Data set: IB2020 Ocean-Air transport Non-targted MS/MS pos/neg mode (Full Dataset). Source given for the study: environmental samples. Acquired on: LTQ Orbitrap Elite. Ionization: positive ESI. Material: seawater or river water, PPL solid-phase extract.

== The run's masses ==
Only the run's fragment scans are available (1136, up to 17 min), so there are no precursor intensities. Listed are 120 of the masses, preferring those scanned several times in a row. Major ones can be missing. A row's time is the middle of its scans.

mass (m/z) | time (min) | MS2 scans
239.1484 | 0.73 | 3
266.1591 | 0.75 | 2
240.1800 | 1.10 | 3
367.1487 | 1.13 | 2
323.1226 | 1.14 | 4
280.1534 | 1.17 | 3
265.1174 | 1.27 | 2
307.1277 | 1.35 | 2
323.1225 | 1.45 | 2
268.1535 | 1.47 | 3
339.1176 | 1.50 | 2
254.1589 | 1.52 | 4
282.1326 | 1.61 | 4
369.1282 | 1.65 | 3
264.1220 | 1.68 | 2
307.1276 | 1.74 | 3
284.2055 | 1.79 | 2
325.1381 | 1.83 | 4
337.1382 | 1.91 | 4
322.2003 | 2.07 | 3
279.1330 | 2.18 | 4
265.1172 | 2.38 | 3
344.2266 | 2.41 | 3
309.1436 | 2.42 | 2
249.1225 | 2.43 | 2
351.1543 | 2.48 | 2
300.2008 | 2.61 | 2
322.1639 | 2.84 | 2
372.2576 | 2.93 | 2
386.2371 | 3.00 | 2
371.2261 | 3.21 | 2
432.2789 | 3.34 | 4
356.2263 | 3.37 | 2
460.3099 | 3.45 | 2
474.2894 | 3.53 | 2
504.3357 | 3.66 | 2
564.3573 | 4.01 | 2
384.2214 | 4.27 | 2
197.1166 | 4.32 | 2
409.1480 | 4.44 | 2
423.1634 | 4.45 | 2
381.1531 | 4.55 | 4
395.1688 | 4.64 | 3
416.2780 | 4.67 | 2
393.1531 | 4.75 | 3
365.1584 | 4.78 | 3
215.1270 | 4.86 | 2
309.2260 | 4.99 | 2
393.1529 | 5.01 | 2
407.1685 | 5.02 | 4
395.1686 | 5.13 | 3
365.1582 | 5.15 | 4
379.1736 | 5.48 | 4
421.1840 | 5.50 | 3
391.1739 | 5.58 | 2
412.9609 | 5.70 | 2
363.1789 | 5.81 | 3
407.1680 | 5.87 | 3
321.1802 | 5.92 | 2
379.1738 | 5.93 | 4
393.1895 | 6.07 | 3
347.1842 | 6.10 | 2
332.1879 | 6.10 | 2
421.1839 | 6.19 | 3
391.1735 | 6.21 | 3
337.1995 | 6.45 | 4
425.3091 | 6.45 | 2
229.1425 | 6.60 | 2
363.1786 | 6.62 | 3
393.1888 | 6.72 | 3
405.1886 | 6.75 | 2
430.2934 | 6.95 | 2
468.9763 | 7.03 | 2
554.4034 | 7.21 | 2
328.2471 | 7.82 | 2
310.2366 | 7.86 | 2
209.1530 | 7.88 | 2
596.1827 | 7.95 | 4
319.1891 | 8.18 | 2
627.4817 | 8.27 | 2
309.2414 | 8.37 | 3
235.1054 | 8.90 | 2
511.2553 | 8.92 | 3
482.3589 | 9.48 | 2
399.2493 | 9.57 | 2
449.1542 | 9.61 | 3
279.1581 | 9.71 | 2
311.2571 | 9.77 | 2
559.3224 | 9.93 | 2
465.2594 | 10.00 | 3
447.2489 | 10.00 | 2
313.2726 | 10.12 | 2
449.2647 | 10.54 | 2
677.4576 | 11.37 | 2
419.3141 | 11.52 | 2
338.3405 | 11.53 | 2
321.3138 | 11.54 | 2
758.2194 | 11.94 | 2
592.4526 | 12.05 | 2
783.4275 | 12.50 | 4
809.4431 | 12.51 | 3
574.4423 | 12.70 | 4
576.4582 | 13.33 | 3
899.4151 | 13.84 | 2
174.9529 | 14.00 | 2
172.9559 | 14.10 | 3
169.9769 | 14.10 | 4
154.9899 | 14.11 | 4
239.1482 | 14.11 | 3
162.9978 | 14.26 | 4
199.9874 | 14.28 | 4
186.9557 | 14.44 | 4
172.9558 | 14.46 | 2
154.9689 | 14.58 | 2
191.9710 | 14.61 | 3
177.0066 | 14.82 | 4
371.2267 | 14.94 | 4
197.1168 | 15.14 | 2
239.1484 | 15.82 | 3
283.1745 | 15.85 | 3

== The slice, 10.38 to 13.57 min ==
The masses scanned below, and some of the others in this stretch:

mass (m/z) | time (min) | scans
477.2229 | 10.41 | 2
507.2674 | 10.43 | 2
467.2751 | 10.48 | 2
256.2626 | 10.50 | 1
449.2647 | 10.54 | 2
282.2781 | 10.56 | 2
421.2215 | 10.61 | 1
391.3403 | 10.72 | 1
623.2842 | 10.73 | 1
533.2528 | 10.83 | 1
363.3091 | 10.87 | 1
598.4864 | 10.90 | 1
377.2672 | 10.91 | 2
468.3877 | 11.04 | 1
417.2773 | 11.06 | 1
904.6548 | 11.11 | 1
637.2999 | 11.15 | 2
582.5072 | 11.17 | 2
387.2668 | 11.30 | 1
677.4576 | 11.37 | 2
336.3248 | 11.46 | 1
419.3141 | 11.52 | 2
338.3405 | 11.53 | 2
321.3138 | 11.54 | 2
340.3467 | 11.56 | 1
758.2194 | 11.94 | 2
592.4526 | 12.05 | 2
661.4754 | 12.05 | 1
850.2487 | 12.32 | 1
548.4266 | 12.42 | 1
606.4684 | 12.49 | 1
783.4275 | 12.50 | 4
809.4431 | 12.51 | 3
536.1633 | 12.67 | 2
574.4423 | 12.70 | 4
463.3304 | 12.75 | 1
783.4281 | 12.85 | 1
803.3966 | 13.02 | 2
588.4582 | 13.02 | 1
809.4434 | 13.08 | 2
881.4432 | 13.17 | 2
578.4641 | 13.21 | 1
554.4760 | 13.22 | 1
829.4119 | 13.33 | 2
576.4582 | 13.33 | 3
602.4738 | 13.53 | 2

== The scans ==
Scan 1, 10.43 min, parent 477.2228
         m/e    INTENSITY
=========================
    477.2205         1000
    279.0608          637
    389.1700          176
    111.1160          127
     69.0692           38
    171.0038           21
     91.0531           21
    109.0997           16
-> [M+Na]+ of C27H34O6; a weak lead is CC(C)C(=O)OCC(C)(C)C(OC(=O)c1ccccc1C(=O)OCc1ccccc1)C(C)C or something close to it. Likely class: Benzene and substituted derivatives.
Peaks:
477.2205 = C27H34NaO6+ (precursor)
389.1700 = C23H26NaO4+ loss of C4H8O2
279.0608 = C15H12NaO4+
111.1160 = C8H15+
69.0692 = C5H9+

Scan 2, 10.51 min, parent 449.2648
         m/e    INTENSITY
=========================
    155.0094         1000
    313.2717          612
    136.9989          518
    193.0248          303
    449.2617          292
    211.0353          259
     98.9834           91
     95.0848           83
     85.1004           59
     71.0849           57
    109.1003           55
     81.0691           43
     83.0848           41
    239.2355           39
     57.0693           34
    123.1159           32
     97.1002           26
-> Formula candidates: C22H42O7P+, score 0.46. Small ions: 109.1003 C8H13+, 95.0848 C7H11+, 85.1004 C6H13+, 71.0849 C5H11+.

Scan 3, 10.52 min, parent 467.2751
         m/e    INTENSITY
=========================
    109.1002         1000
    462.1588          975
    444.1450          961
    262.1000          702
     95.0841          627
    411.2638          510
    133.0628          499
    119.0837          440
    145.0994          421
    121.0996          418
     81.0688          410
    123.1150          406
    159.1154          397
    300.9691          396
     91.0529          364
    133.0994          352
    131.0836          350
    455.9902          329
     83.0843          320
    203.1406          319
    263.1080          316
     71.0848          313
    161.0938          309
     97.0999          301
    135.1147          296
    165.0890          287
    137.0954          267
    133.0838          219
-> Small ions: 159.1154 C12H15+, 137.0954 C9H13O+, 109.1002 C8H13+, 81.0688 C6H9+, 71.0848 C5H11+.

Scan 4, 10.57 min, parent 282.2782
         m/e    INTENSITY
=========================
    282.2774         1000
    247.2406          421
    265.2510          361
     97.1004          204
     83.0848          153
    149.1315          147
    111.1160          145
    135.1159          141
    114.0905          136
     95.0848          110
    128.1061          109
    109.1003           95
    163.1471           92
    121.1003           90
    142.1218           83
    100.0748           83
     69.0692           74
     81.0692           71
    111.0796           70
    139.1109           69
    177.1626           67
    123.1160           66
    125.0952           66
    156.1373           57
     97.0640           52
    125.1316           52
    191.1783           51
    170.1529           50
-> A weak lead: FA 18:1 amide, C18H35NO, [M+H]+.
Peaks:
282.2774 = C18H36NO+ (precursor)
265.2510 = C18H33O+ loss of NH3
247.2406 = C18H31+ loss of H2O + NH3
170.1529 = C10H20NO+
156.1373 = C9H18NO+
149.1315 = C11H17+
142.1218 = C8H16NO+
139.1109 = C9H15O+
135.1159 = C10H15+
128.1061 = C7H14NO+
125.1316 = C9H17+
125.0952 = C8H13O+
123.1160 = C9H15+
121.1003 = C9H13+
114.0905 = C6H12NO+
111.1160 = C8H15+
111.0796 = C7H11O+
109.1003 = C8H13+
100.0748 = C5H10NO+
97.1004 = C7H13+
97.0640 = C6H9O+
95.0848 = C7H11+
83.0848 = C6H11+
81.0692 = C6H9+
69.0692 = C5H9+

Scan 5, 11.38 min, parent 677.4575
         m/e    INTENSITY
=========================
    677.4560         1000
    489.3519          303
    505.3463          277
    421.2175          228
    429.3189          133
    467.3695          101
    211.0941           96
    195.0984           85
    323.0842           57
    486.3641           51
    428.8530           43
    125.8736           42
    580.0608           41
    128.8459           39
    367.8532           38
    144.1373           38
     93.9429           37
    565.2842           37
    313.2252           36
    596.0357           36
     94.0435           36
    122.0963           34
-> Ion formula probably C37H66NaO9+.
Peaks:
677.4560 = C37H66NaO9+ (precursor)
505.3463 = C28H50NaO6+
489.3519 = C28H50NaO5+
486.3641 = C29H51NaO4+•
467.3695 = C28H51O5+
429.3189 = C24H45O6+
421.2175 = C21H34NaO7+
211.0941 = C11H15O4+
195.0984 = C9H16NaO3+

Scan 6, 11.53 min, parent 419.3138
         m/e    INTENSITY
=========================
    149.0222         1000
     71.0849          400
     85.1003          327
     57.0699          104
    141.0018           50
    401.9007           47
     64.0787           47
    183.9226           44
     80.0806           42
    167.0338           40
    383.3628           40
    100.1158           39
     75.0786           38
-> Formula candidates: C26H43O4+, score 0.87. If right, neutral C26H42O4, [M+H]+. Under C26H43O4+: fragments: 149.0222 C8H5O3+, 85.1003 C6H13+, 71.0849 C5H11+, 57.0699 C4H9+.

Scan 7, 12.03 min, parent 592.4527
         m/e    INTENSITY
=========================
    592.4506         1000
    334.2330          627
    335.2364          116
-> Ion C33H63NNaO6+, likely [M+Na]+ of C33H63NO6; structure open.
Ranked candidates for C33H63NO6 [M+Na]+:
CC(C)CCCCCCCCCCC(CC(=O)NCC(=O)O)OC(=O)CC(O)CCCCCCCCCC(C)C (in silico): 12%
COC(=O)CNC(=O)CC(CCCCCCCCCC(C)C)OC(=O)CC(O)CCCCCCCCCC(C)C (in silico): 5%
none of these: 83%
Peaks:
592.4506 = C33H63NNaO6+ (precursor)
334.2330 = C18H33NNaO3+

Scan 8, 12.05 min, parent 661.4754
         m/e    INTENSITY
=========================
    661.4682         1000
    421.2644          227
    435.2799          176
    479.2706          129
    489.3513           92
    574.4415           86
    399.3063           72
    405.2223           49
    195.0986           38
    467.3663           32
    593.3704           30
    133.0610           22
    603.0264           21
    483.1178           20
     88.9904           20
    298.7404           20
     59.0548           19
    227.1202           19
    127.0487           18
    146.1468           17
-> Ion C36H66N2NaO7+, likely [M+Na]+ of C36H66N2O7; structure open. This scan alone may not settle the call.
Ranked candidates for C36H66N2O7 [M+Na]+:
CC(C)CCCCCCCC=CCCC(=O)OC(CCCCCCCCCCC(C)C)CC(=O)NCC(=O)NC(CO)C(=O)O: 33%
CCCCCC=CCCCCCCCC(=O)OC(CCCCCCCC)CCCCCCC(=O)NCC(=O)NC(CO)C(=O)O: 8%
none of these: 59%
Peaks:
661.4682 = C36H66N2NaO7+ (precursor)
479.2706 = C23H40N2NaO7+
435.2799 = C22H40N2NaO5+
421.2644 = C21H38N2NaO5+
405.2223 = C21H34NaO6+
195.0986 = C9H16NaO3+
133.0610 = C7H10NaO+
127.0487 = C5H7N2O2+

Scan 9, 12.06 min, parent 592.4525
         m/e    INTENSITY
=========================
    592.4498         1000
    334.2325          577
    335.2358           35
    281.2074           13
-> Ion C33H63NNaO6+, likely [M+Na]+ of C33H63NO6; structure open.
Ranked candidates for C33H63NO6 [M+Na]+:
CC(C)CCCCCCCCCCC(CC(=O)NCC(=O)O)OC(=O)CC(O)CCCCCCCCCC(C)C (in silico): 12%
COC(=O)CNC(=O)CC(CCCCCCCCCC(C)C)OC(=O)CC(O)CCCCCCCCCC(C)C (in silico): 5%
none of these: 83%
Peaks:
592.4498 = C33H63NNaO6+ (precursor)
334.2325 = C18H33NNaO3+

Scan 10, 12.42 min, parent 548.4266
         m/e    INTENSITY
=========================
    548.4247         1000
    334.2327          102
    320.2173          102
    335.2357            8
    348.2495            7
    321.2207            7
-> Ion C31H59NNaO5+, likely [M+Na]+ of C31H59NO5; structure open. Likely class: Carboxylic acids and derivatives.
Ranked candidates for C31H59NO5 [M+Na]+:
2-(8-tridecanoyloxyhexadecanoylamino)acetic acid, CCCCCCCCCCCCC(=O)OC(CCCCCCCC)CCCCCCC(=O)NCC(=O)O: 8%
2-(8-tetradecanoyloxypentadecanoylamino)acetic acid, CCCCCCCCCCCCCC(=O)OC(CCCCCCC)CCCCCCC(=O)NCC(=O)O: 4%
CCCCCCCCCCCCCC(CC(=O)NCC(=O)O)OC(=O)CCCCCCCCCCCC (in silico): 4%
none of these: 84%
Peaks:
548.4247 = C31H59NNaO5+ (precursor)
348.2495 = C19H35NNaO3+
334.2327 = C18H33NNaO3+
320.2173 = C17H31NNaO3+

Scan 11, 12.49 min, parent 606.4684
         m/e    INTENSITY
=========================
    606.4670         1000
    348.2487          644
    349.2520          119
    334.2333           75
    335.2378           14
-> Ion formula probably C34H65NNaO6+.
Peaks:
606.4670 = C34H65NNaO6+ (precursor)
348.2487 = C19H35NNaO3+
334.2333 = C18H33NNaO3+

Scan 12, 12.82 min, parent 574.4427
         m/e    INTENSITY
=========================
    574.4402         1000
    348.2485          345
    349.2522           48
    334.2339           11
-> [M+Na]+ of C33H61NO5; a weak lead is CCCCC=CCCCCCCCC(=O)OC(CCCCCCCC)CCCCCCCC(=O)NCC(=O)O or something close to it.
Ranked candidates for C33H61NO5 [M+Na]+:
CCCCC=CCCCCCCCC(=O)OC(CCCCCCCC)CCCCCCCC(=O)NCC(=O)O: 20%
CC(C)CCCCCCC=CCCC(=O)OC(CCCCCCCCCCCC(C)C)CC(=O)NCC(=O)O (in silico): 8%
none of these: 72%
Peaks:
574.4402 = C33H61NNaO5+ (precursor)
348.2485 = C19H35NNaO3+

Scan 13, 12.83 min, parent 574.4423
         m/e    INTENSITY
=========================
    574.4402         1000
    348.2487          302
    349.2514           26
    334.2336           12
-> [M+Na]+ of C33H61NO5; a weak lead is CCCCC=CCCCCCCCC(=O)OC(CCCCCCCC)CCCCCCCC(=O)NCC(=O)O or something close to it.
Ranked candidates for C33H61NO5 [M+Na]+:
CCCCC=CCCCCCCCC(=O)OC(CCCCCCCC)CCCCCCCC(=O)NCC(=O)O: 20%
CC(C)CCCCCCC=CCCC(=O)OC(CCCCCCCCCCCC(C)C)CC(=O)NCC(=O)O (in silico): 8%
none of these: 72%
Peaks:
574.4402 = C33H61NNaO5+ (precursor)
348.2487 = C19H35NNaO3+
334.2336 = C18H33NNaO3+

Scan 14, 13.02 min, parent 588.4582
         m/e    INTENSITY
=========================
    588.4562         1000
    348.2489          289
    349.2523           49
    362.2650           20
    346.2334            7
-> Ion C34H63NNaO5+, likely [M+Na]+ of C34H63NO5; structure open.
Peaks:
588.4562 = C34H63NNaO5+ (precursor)
362.2650 = C20H37NNaO3+
348.2489 = C19H35NNaO3+

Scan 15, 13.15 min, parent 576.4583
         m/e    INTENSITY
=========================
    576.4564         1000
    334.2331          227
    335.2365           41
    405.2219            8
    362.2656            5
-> Ion C33H63NNaO5+, likely [M+Na]+ of C33H63NO5; structure open.
Ranked candidates for C33H63NO5 [M+Na]+:
Topostin B-553, CCCCCCCCCCCCCC(CC(=O)NCC(=O)O)OC(=O)CCCCCCCCCCCC(C)C: 29%
NAGly 15:0/16:0, CCCCCCCCCCCCCCC(=O)OC(CCCCCCCC)CCCCCCC(=O)NCC(=O)O: 26%
CC(C)CCCCCCCCCCCC(=O)OC(CCCCCCCCCCC(C)C)CC(=O)NCC(=O)O: 8%
CC(C)CCCCCCCCCCCC(CC(=O)NCC(=O)O)OC(=O)CCCCCCCCCCC(C)C: 5%
none of these: 32%
Peaks:
576.4564 = C33H63NNaO5+ (precursor)
334.2331 = C18H33NNaO3+

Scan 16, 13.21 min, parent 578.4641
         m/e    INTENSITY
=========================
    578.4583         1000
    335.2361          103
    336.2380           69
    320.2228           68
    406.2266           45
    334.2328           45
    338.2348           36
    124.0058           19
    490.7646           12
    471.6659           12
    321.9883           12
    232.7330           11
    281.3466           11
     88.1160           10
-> Ion formula C33H63NNaO5+; adduct and structure open. The selected precursor is its M+2 isotope peak.

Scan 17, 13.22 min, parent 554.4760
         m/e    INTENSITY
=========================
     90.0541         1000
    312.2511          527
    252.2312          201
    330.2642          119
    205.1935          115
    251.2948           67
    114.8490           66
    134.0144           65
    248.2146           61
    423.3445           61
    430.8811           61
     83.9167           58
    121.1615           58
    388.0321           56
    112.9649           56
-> Ion formula probably C33H64NO5+.
Ranked candidates for C33H63NO5 [M+H]+:
Topostin B-553, CCCCCCCCCCCCCC(CC(=O)NCC(=O)O)OC(=O)CCCCCCCCCCCC(C)C: 34%
none of these: 66%
Peaks:
423.3445 = C26H47O4+
312.2511 = C18H34NO3+
252.2312 = C16H30NO+
205.1935 = C15H25+
90.0541 = C3H8NO2+

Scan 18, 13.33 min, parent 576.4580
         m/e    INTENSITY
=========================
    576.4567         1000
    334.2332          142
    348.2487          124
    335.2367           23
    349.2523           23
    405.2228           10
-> Ion C33H63NNaO5+, likely [M+Na]+ of C33H63NO5; structure open.
Ranked candidates for C33H63NO5 [M+Na]+:
NAGly 15:0/16:0, CCCCCCCCCCCCCCC(=O)OC(CCCCCCCC)CCCCCCC(=O)NCC(=O)O: 23%
Topostin B-553, CCCCCCCCCCCCCC(CC(=O)NCC(=O)O)OC(=O)CCCCCCCCCCCC(C)C: 11%
CC(C)CCCCCCCCCCCC(CC(=O)NCC(=O)O)OC(=O)CCCCCCCCCCC(C)C: 8%
2-(9-tetradecanoyloxyheptadecanoylamino)acetic acid, CCCCCCCCCCCCCC(=O)OC(CCCCCCCC)CCCCCCCC(=O)NCC(=O)O: 5%
none of these: 53%
Peaks:
576.4567 = C33H63NNaO5+ (precursor)
348.2487 = C19H35NNaO3+
334.2332 = C18H33NNaO3+

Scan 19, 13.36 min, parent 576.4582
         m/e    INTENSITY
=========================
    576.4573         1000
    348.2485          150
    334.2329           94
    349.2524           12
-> Likely NAGly 15:0/16:0, CCCCCCCCCCCCCCC(=O)OC(CCCCCCCC)CCCCCCC(=O)NCC(=O)O or a close isomer (C33H63NO5, [M+Na]+).
Ranked candidates for C33H63NO5 [M+Na]+:
NAGly 15:0/16:0, CCCCCCCCCCCCCCC(=O)OC(CCCCCCCC)CCCCCCC(=O)NCC(=O)O: 13%
2-(9-tetradecanoyloxyheptadecanoylamino)acetic acid, CCCCCCCCCCCCCC(=O)OC(CCCCCCCC)CCCCCCCC(=O)NCC(=O)O: 6%
CC(C)CCCCCCCCCCCC(CC(=O)NCC(=O)O)OC(=O)CCCCCCCCCCC(C)C: 5%
Topostin B-553, CCCCCCCCCCCCCC(CC(=O)NCC(=O)O)OC(=O)CCCCCCCCCCCC(C)C: 3%
none of these: 73%
Peaks:
576.4573 = C33H63NNaO5+ (precursor)
348.2485 = C19H35NNaO3+
334.2329 = C18H33NNaO3+

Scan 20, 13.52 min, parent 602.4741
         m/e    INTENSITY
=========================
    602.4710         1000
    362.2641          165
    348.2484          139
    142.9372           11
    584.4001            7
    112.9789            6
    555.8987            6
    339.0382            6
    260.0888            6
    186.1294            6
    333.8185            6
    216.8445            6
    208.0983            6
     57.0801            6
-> [M+Na]+ of C35H65NO5; a weak lead is COC(=O)CNC(=O)CC(CCCCCCCCCCCC(C)C)OC(=O)CCC=CCCCCCCCC(C)C or something close to it. This scan alone may not settle the call.
Peaks:
602.4710 = C35H65NNaO5+ (precursor)
362.2641 = C20H37NNaO3+
348.2484 = C19H35NNaO3+

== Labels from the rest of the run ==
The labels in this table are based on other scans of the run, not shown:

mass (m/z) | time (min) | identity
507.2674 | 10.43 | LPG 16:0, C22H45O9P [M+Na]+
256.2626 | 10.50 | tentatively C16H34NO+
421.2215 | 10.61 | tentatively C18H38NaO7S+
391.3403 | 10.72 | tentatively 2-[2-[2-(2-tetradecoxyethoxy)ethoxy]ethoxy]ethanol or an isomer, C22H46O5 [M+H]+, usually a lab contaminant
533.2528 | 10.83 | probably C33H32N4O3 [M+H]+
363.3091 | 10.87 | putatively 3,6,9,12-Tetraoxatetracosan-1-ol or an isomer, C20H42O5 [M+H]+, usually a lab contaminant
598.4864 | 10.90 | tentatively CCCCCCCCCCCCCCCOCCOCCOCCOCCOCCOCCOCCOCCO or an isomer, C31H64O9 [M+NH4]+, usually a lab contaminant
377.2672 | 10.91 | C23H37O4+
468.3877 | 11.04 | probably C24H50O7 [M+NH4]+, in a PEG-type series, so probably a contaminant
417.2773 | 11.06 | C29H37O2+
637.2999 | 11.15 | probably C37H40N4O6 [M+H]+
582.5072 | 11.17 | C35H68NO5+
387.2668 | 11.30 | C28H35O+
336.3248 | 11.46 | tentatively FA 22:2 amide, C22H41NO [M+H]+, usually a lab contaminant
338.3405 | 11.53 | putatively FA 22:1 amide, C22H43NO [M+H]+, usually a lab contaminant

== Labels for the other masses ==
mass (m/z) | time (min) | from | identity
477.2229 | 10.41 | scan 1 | tentatively CC(C)C(=O)OCC(C)(C)C(OC(=O)c1ccccc1C(=O)OCc1ccccc1)C(C)C or an isomer, C27H34O6 [M+Na]+, usually a lab contaminant
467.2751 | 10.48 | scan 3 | unknown
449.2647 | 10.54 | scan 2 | unknown
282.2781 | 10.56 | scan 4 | tentatively FA 18:1 amide, C18H35NO [M+H]+, usually a lab contaminant
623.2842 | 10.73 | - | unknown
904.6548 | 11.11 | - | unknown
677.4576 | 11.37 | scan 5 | tentatively C37H66NaO9+
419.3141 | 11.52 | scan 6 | unknown
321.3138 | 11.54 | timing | probably [M+H-NH3]+ of the molecule that gives 338.3405 (putatively FA 22:1 amide), usually a lab contaminant
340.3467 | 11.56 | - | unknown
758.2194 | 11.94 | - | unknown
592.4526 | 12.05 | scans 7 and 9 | probably C33H63NO6 [M+Na]+
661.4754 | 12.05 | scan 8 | probably C36H66N2O7 [M+Na]+
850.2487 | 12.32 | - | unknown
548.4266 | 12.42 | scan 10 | probably C31H59NO5 [M+Na]+
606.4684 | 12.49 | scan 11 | tentatively C34H65NNaO6+
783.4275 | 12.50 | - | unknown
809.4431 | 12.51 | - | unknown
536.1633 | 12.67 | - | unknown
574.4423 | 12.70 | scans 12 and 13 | tentatively CCCCC=CCCCCCCCC(=O)OC(CCCCCCCC)CCCCCCCC(=O)NCC(=O)O or an isomer, C33H61NO5 [M+Na]+
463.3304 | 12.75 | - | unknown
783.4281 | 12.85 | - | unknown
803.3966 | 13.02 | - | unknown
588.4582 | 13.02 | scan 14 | probably C34H63NO5 [M+Na]+
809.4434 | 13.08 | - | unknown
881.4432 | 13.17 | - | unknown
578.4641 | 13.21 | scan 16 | perhaps an isotope peak of C33H63NNaO5+
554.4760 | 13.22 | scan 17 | tentatively C33H64NO5+
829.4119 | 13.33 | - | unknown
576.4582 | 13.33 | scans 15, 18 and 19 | likely NAGly 15:0/16:0 or an isomer, C33H63NO5 [M+Na]+
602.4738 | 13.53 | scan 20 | tentatively COC(=O)CNC(=O)CC(CCCCCCCCCCCC(C)C)OC(=O)CCC=CCCCCCCCC(C)C or an isomer, C35H65NO5 [M+Na]+

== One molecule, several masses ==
- At 11.53 min, 2 masses probably come from one molecule, putatively FA 22:1 amide (C22H43NO), usually a lab contaminant: 338.3405 [M+H]+ and 321.3138 [M+H-NH3]+.